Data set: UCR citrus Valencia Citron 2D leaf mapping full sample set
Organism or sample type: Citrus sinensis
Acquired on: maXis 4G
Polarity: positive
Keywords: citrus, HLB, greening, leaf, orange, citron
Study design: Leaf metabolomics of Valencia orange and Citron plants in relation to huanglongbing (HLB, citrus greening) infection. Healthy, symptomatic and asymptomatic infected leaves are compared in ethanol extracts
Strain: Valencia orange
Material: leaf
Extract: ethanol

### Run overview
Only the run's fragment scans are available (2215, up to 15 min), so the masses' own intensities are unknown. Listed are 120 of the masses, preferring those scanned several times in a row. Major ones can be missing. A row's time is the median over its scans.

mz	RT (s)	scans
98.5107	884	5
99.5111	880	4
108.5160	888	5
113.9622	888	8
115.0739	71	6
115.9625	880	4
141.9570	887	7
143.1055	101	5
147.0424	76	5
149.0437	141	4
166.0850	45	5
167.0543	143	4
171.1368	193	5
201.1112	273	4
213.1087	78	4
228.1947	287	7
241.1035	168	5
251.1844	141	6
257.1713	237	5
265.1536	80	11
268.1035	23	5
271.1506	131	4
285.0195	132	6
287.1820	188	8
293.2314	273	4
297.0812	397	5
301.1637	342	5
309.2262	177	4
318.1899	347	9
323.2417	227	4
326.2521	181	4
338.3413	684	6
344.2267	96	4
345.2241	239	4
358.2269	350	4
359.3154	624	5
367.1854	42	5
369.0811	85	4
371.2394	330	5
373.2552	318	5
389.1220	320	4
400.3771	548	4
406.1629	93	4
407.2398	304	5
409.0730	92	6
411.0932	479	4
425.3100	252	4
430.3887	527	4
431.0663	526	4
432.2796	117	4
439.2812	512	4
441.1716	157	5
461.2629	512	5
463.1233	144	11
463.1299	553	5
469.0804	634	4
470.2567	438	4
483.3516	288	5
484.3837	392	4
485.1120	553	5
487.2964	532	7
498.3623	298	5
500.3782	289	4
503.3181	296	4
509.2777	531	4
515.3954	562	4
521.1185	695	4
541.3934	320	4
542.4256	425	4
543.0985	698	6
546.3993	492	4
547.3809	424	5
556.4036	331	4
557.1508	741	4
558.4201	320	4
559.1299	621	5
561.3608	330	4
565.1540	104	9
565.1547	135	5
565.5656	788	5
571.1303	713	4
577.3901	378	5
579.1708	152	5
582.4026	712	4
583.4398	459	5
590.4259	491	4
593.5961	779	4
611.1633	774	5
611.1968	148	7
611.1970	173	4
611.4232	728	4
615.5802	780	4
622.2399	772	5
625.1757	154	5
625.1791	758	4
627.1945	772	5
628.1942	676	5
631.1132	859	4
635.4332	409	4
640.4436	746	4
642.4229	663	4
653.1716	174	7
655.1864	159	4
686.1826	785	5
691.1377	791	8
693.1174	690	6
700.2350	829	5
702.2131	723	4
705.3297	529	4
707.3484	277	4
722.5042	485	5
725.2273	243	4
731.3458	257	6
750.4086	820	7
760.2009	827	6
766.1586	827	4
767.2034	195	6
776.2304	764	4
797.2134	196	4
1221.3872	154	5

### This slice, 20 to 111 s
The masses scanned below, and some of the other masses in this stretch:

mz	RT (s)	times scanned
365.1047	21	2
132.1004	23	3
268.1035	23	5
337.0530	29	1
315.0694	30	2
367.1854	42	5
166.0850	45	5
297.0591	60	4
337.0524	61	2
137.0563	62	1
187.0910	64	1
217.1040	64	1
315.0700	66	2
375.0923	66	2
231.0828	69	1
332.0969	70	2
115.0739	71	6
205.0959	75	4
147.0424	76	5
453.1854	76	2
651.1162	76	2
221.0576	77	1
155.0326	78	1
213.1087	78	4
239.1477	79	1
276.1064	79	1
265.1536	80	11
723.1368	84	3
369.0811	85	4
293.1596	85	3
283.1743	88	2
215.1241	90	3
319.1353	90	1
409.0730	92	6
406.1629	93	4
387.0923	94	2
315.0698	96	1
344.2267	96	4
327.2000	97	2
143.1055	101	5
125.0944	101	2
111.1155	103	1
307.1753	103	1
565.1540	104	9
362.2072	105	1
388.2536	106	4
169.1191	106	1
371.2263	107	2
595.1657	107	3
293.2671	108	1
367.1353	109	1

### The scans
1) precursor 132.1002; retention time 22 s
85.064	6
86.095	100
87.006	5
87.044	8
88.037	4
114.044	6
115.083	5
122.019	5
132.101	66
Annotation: Losses from the precursor: CH2O2 to 86.095. Low-mass fragments fit 87.044 C4H7O2+, 86.095 C5H12N+. Commonly read as 86.095 (leucine or isoleucine immonium), though other structures fit.

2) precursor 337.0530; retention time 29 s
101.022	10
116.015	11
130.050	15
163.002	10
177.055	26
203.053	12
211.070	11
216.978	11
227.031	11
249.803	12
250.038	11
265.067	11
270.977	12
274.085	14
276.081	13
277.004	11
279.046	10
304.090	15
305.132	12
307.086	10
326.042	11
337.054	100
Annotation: Ion formula C13H14NaO9+; adduct and structure open. Another ion of the same compound would help confirm this.

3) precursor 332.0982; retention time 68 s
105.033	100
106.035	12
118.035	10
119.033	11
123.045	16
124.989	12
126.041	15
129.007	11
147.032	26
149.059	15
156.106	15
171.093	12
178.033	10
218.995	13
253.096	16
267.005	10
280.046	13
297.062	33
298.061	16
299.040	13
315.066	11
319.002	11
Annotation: Ion formula C13H18NO9+; adduct and structure open. A better scan would help confirm this.

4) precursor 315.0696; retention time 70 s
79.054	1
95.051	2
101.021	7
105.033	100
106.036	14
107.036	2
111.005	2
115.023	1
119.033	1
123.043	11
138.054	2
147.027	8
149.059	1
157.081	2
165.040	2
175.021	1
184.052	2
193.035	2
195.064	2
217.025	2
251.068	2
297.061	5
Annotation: [M+H]+ of C13H14O9; best candidate, uncertain: 2-benzoyloxy-3,4,5-trihydroxyhexanedioic acid, O=C(OC(C(=O)O)C(O)C(O)C(O)C(=O)O)c1ccccc1. Estimated probability 0.63.
Peak assignments:
- m/z 105.033 C7H5O+
- m/z 123.043 C7H7O2+
- m/z 297.061 C13H13O8+ (H2O lost)
Ranked candidates for C13H14O9 [M+H]+:
- 2-benzoyloxy-3,4,5-trihydroxyhexanedioic acid, O=C(OC(C(=O)O)C(O)C(O)C(O)C(=O)O)c1ccccc1 (63%)
- not listed (37%)

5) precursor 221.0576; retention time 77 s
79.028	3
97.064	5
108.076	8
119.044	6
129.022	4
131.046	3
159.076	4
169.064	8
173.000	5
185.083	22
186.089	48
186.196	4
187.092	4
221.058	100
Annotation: Ion C10H10ClN4+, likely [M+H]+ of C10H9ClN4; structure open. Estimated probability 0.92.
Peak assignments:
- m/z 79.028 C4H3N2+
- m/z 129.022 C5H6ClN2+ (C5H4N2 lost)
- m/z 185.083 C10H9N4+ (HCl lost)
- m/z 221.058 C10H10ClN4+ (precursor)

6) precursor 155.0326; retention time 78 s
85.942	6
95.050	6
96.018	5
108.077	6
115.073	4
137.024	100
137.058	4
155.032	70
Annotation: Formula candidates: C7H7O4+ 0.92. The first would be C7H6O4 as [M+H]+.

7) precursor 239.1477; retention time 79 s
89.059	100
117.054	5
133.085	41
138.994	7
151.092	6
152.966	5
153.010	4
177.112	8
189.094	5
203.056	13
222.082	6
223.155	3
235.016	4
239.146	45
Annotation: [M+H]+ of C10H22O6; best candidate, uncertain: pentaethylene glycol, OCCOCCOCCOCCOCCO. Estimated probability 0.68.
Peak assignments:
- m/z 89.059 C4H9O2+
- m/z 117.054 C5H9O3+
- m/z 133.085 C6H13O3+
- m/z 177.112 C8H17O4+ (C2H6O2 lost)
- m/z 239.146 C10H23O6+ (precursor)
Ranked candidates for C10H22O6 [M+H]+:
- pentaethylene glycol, OCCOCCOCCOCCOCCO (68%)
- not listed (32%)

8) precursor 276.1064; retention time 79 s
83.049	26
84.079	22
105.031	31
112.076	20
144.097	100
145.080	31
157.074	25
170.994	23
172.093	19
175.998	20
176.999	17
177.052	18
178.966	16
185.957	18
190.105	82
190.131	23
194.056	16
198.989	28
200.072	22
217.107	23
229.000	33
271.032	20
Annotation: Ion formula C11H18NO7+; adduct and structure open. A better scan would help confirm this.

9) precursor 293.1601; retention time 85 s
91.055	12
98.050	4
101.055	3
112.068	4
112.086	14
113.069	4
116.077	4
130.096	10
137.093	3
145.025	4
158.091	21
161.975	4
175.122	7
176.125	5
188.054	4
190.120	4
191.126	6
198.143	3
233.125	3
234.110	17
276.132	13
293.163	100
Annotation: Ion C14H21N4O3+, likely [M+H]+ of C14H20N4O3; structure open. Estimated probability 0.94.
Peak assignments:
- m/z 91.055 C7H7+
- m/z 112.086 C5H10N3+
- m/z 137.093 C4H13N2O3+
- m/z 158.091 C6H12N3O2+
- m/z 175.122 C11H15N2+
- m/z 276.132 C14H18N3O3+ (NH3 lost)
- m/z 293.163 C14H21N4O3+ (precursor)

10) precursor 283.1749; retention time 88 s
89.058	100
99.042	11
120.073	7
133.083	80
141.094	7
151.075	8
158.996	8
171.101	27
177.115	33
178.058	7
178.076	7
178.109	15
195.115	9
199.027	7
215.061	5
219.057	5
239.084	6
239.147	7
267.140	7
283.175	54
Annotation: Best ion formula, uncertain: C12H27O7+. A better scan would help confirm this. Much of the strong signal is not assigned to this ion.

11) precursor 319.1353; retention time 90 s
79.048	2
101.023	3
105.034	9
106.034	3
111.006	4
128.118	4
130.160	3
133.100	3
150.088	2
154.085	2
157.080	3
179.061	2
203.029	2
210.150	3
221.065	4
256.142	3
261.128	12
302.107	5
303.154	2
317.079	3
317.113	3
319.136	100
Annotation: Losses from the precursor: NH3 to 302.107. Low-mass fragments fit 130.160 C8H20N+.

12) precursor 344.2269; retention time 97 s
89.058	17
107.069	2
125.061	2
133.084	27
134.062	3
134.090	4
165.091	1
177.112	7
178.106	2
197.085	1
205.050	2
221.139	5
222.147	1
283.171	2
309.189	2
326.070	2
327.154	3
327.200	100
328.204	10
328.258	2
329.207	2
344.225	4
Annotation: heptaethylene glycol, OCCOCCOCCOCCOCCOCCOCCO; C14H30O8, [M+NH4]+. No standard was run. Estimated probability 0.95. Likely class: Organooxygen compounds.
Peak assignments:
- m/z 133.084 C6H13O3+
- m/z 177.112 C8H17O4+
- m/z 327.200 C14H31O8+ (NH3 lost)
- m/z 344.225 C14H34NO8+ (precursor)
Ranked candidates for C14H30O8 [M+NH4]+:
- heptaethylene glycol, OCCOCCOCCOCCOCCOCCOCCO (95%)
- not listed (5%)

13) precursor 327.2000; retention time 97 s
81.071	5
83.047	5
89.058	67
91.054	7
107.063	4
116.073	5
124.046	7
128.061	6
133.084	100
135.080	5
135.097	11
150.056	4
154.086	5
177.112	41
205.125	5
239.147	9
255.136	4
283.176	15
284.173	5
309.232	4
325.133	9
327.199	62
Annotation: Comes out with scan 12, and together they fit one molecule, C14H30O8, as [M+NH4]+ there and [M+H]+ here. So this ion is probably C14H31O8+.

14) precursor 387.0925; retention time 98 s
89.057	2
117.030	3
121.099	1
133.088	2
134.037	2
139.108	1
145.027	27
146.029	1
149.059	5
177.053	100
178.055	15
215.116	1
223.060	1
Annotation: [M+H]+ of C16H18O11; best candidate, uncertain: O-Feruloylgalactaric acid, COc1cc(C=CC(=O)OC(C(=O)O)C(O)C(O)C(O)C(=O)O)ccc1O. Estimated probability 0.50.
Peak assignments:
- m/z 145.027 C9H5O2+
- m/z 149.059 C9H9O2+
- m/z 177.053 C10H9O3+
Ranked candidates for C16H18O11 [M+H]+:
- O-Feruloylgalactaric acid, COc1cc(C=CC(=O)OC(C(=O)O)C(O)C(O)C(O)C(=O)O)ccc1O (50%)
- not listed (50%)

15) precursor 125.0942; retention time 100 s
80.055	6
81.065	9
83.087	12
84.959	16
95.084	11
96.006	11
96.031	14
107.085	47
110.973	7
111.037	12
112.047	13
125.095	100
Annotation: Losses from the precursor: CH2O to 95.084. Low-mass fragments fit 107.085 C8H11+.

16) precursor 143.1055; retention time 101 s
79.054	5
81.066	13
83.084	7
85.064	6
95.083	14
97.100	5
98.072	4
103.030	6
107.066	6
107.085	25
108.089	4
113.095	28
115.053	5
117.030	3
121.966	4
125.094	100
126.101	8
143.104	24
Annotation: Ion formula C8H15O2+; adduct and structure open. A better scan would help confirm this.

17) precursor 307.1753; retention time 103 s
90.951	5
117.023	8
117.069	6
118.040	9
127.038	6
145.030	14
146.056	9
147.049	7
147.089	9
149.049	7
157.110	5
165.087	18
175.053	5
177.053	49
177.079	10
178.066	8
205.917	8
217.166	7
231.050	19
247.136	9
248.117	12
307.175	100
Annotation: Best ion formula, uncertain: C15H23N4O3+. A better scan would help confirm this.

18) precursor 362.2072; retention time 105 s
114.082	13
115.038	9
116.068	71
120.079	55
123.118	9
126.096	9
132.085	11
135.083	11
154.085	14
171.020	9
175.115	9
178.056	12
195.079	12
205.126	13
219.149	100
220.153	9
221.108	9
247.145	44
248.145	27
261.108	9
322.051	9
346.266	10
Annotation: Best ion formula, uncertain: C19H28N3O4+. Estimated probability 0.69. Likely class: Carboxylic acids and derivatives.
Peak assignments:
- m/z 115.038 C5H7O3+
- m/z 120.079 C8H10N+
- m/z 123.118 C9H15+
- m/z 154.085 C8H12NO2+
- m/z 195.079 C14H11O+
- m/z 219.149 C13H19N2O+
- m/z 247.145 C14H19N2O2+
Ranked candidates for C19H27N3O4 [M+H]+:
- Phe-Val-Pro, CC(C)C(NC(=O)C(N)Cc1ccccc1)C(=O)N1CCCC1C(=O)O (31%)
- Val-Phe-Pro, CC(C)C(N)C(=O)NC(Cc1ccccc1)C(=O)N1CCCC1C(=O)O (15%)
- CCCC(N)C(=O)NC(Cc1ccccc1)C(=O)N1CCCC1C(=O)O (in silico) (3%)
- not listed (51%)

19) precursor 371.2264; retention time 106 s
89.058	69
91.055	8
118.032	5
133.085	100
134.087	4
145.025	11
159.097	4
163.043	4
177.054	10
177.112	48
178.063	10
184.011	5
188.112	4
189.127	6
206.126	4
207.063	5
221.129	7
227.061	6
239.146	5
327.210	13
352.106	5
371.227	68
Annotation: Best ion formula, uncertain: C16H35O9+. A better scan would help confirm this. Estimated probability 0.83.
Peak assignments:
- m/z 91.055 C7H7+
- m/z 133.085 C6H13O3+
- m/z 177.054 C10H9O3+
- m/z 177.112 C8H17O4+
- m/z 189.127 C13H17O+
- m/z 371.227 C16H35O9+ (precursor)

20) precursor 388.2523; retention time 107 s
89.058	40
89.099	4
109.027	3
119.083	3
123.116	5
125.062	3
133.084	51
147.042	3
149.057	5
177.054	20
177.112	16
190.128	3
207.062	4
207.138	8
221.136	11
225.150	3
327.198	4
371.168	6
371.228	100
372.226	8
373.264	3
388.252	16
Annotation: Likely Octaethylene glycol, OCCOCCOCCOCCOCCOCCOCCOCCO (C16H34O9, [M+NH4]+). Estimated probability 0.87.
Peak assignments:
- m/z 89.058 C4H9O2+
- m/z 123.116 C9H15+
- m/z 177.054 C10H9O3+
- m/z 177.112 C8H17O4+
- m/z 207.138 C13H19O2+
- m/z 327.198 C14H31O8+ (C2H7NO lost)
- m/z 371.228 C16H35O9+ (NH3 lost)
- m/z 388.252 C16H38NO9+ (precursor)
Ranked candidates for C16H34O9 [M+NH4]+:
- Octaethylene glycol, OCCOCCOCCOCCOCCOCCOCCOCCO (87%)
- not listed (13%)

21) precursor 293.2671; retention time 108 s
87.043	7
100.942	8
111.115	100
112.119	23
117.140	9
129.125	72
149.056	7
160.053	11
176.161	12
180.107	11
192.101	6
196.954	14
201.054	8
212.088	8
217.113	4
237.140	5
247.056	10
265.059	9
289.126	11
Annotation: Low-mass fragments fit 87.043 C4H7O2+.

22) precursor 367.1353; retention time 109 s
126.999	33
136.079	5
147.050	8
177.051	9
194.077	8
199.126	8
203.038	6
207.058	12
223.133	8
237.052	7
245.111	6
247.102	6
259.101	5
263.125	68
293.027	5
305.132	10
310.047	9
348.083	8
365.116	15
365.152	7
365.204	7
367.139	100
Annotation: Best ion formula, uncertain: C16H24NaO8+. Estimated probability 0.59.
Peak assignments:
- m/z 126.999 C3H4NaO4+
- m/z 177.051 C8H10NaO3+
- m/z 223.133 C13H19O3+
- m/z 263.125 C13H20NaO4+
- m/z 305.132 C15H22NaO5+ (CH2O3 lost)
- m/z 367.139 C16H24NaO8+ (precursor)

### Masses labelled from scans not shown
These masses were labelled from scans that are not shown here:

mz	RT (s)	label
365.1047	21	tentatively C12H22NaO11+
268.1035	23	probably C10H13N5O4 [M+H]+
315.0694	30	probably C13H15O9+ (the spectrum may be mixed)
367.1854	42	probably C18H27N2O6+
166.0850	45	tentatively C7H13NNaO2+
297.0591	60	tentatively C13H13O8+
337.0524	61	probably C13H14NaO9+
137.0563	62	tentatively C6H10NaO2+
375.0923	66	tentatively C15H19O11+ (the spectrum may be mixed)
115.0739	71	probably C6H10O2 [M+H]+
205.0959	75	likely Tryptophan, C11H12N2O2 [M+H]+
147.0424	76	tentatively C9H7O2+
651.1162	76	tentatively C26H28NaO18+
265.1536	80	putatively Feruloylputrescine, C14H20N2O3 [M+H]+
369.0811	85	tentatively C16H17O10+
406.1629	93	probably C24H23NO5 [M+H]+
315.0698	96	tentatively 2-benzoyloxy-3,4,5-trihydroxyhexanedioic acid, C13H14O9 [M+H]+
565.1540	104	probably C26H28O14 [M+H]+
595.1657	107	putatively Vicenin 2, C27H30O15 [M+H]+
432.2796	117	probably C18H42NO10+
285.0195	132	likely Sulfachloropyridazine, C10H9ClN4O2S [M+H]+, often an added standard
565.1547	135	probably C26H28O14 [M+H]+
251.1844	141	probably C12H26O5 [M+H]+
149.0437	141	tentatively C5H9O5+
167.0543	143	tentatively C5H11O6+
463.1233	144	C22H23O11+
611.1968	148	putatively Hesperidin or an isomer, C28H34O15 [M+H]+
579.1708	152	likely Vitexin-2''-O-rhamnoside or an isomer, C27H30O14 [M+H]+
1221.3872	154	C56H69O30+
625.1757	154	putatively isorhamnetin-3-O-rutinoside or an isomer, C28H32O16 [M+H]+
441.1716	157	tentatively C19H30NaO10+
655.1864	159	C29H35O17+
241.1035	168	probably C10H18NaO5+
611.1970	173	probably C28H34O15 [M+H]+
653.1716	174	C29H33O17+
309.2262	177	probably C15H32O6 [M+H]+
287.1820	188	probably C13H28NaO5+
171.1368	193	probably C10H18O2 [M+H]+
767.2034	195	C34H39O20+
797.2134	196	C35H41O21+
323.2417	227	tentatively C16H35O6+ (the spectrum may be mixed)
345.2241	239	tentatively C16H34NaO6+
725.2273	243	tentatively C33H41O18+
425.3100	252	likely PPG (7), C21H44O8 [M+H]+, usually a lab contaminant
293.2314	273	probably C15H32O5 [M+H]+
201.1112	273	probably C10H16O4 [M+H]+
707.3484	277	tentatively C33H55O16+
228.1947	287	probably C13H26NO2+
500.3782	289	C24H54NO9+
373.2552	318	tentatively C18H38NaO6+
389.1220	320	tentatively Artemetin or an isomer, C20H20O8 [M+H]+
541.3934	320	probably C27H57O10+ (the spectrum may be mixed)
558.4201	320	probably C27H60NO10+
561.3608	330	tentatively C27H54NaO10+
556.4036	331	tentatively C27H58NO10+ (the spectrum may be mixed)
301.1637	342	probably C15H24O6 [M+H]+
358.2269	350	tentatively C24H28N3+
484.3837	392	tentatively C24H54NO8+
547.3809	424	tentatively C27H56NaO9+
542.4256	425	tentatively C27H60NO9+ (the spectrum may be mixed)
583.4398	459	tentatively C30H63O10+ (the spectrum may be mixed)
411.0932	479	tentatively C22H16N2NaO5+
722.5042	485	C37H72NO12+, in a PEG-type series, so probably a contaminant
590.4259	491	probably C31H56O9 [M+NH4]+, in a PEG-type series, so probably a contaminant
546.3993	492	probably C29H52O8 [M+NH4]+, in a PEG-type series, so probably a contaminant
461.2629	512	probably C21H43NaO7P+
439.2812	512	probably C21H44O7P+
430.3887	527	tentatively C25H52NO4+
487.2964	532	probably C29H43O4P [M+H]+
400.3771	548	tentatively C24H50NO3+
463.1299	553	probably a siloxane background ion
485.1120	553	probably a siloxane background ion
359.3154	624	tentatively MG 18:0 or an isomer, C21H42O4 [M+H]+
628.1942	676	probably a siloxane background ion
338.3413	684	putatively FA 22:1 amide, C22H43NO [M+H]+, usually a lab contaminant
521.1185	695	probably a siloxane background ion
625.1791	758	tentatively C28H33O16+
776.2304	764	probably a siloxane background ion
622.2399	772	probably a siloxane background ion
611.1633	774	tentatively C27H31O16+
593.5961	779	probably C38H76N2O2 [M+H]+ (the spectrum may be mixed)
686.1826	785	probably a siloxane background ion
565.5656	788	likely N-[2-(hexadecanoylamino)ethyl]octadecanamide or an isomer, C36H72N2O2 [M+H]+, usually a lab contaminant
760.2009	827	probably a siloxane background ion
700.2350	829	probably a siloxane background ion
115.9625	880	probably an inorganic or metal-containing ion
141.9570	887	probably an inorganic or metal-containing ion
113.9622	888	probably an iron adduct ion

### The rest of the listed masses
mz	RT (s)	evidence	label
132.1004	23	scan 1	no label
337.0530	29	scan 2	probably C13H14NaO9+
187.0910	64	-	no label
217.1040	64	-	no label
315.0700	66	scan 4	tentatively 2-benzoyloxy-3,4,5-trihydroxyhexanedioic acid, C13H14O9 [M+H]+
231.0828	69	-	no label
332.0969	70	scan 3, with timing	probably [M+NH4]+ of the molecule that gives 315.0700 (C13H14O9)
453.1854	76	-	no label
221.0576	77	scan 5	probably C10H9ClN4 [M+H]+
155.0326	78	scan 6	no label
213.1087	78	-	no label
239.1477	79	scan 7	tentatively pentaethylene glycol, C10H22O6 [M+H]+, usually a lab contaminant
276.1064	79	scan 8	probably C11H18NO7+
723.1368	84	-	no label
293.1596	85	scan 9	probably C14H20N4O3 [M+H]+
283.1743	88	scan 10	tentatively C12H27O7+ (the spectrum may be mixed), in a PEG-type series, so probably a contaminant
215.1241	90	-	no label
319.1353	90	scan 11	no label
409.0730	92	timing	probably [M+Na]+ of the molecule that gives 387.0923 (tentatively O-Feruloylgalactaric acid)
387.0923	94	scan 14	tentatively O-Feruloylgalactaric acid, C16H18O11 [M+H]+
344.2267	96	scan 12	heptaethylene glycol, C14H30O8 [M+NH4]+, usually a lab contaminant
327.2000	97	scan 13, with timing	probably [M+H]+ of the molecule that gives 344.2267 (heptaethylene glycol), usually a lab contaminant
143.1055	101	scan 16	probably C8H15O2+
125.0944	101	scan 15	no label
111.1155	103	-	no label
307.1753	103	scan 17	tentatively C15H23N4O3+
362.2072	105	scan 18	tentatively C19H28N3O4+
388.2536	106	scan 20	likely Octaethylene glycol, C16H34O9 [M+NH4]+, usually a lab contaminant
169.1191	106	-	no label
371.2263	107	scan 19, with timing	probably [M+H]+ of the molecule that gives 388.2536 (likely Octaethylene glycol), usually a lab contaminant
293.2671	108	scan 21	no label
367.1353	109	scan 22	tentatively C16H24NaO8+
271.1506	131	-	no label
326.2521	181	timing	probably [M+NH4]+ of the molecule that gives 309.2262 (C15H32O6)
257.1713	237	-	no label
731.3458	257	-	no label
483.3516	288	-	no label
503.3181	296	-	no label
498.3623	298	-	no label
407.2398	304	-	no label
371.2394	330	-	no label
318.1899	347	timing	probably [M+NH4]+ of the molecule that gives 301.1637 (C15H24O6)
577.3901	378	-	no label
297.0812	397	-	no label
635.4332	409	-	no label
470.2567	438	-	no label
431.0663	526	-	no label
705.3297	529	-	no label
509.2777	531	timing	probably [M+Na]+ of the molecule that gives 487.2964 (C29H43O4P)
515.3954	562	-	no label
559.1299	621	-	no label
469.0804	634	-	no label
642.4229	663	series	probably a PEG-type polymer or detergent, one of a series with steps of C2H4O
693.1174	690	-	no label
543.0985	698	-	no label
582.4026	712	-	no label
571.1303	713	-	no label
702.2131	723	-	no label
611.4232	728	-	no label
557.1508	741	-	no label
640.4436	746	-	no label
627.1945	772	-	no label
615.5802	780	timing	probably [M+Na]+ of the molecule that gives 593.5961 (C38H76N2O2)
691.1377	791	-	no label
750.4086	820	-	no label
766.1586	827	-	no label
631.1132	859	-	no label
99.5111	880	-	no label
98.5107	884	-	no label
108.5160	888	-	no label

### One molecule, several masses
- At 66 s, 2 masses probably come from one molecule, tentatively 2-benzoyloxy-3,4,5-trihydroxyhexanedioic acid (C13H14O9): 315.0700 [M+H]+ and 332.0969 [M+NH4]+.
- At 94 s, 2 masses probably come from one molecule, tentatively O-Feruloylgalactaric acid (C16H18O11): 387.0923 [M+H]+ and 409.0730 [M+Na]+.
- At 96 s, 2 masses probably come from one molecule, heptaethylene glycol (C14H30O8), usually a lab contaminant: 344.2267 [M+NH4]+ and 327.2000 [M+H]+.
- At 106 s, 2 masses probably come from one molecule, likely Octaethylene glycol (C16H34O9), usually a lab contaminant: 388.2536 [M+NH4]+ and 371.2263 [M+H]+.
- At 177 s, 2 masses probably come from one molecule, C15H32O6: 309.2262 [M+H]+ and 326.2521 [M+NH4]+.
- At 342 s, 2 masses probably come from one molecule, C15H24O6: 301.1637 [M+H]+ and 318.1899 [M+NH4]+.
- At 532 s, 2 masses probably come from one molecule, C29H43O4P: 487.2964 [M+H]+ and 509.2777 [M+Na]+.
- At 779 s, 2 masses probably come from one molecule, C38H76N2O2: 593.5961 [M+H]+ and 615.5802 [M+Na]+.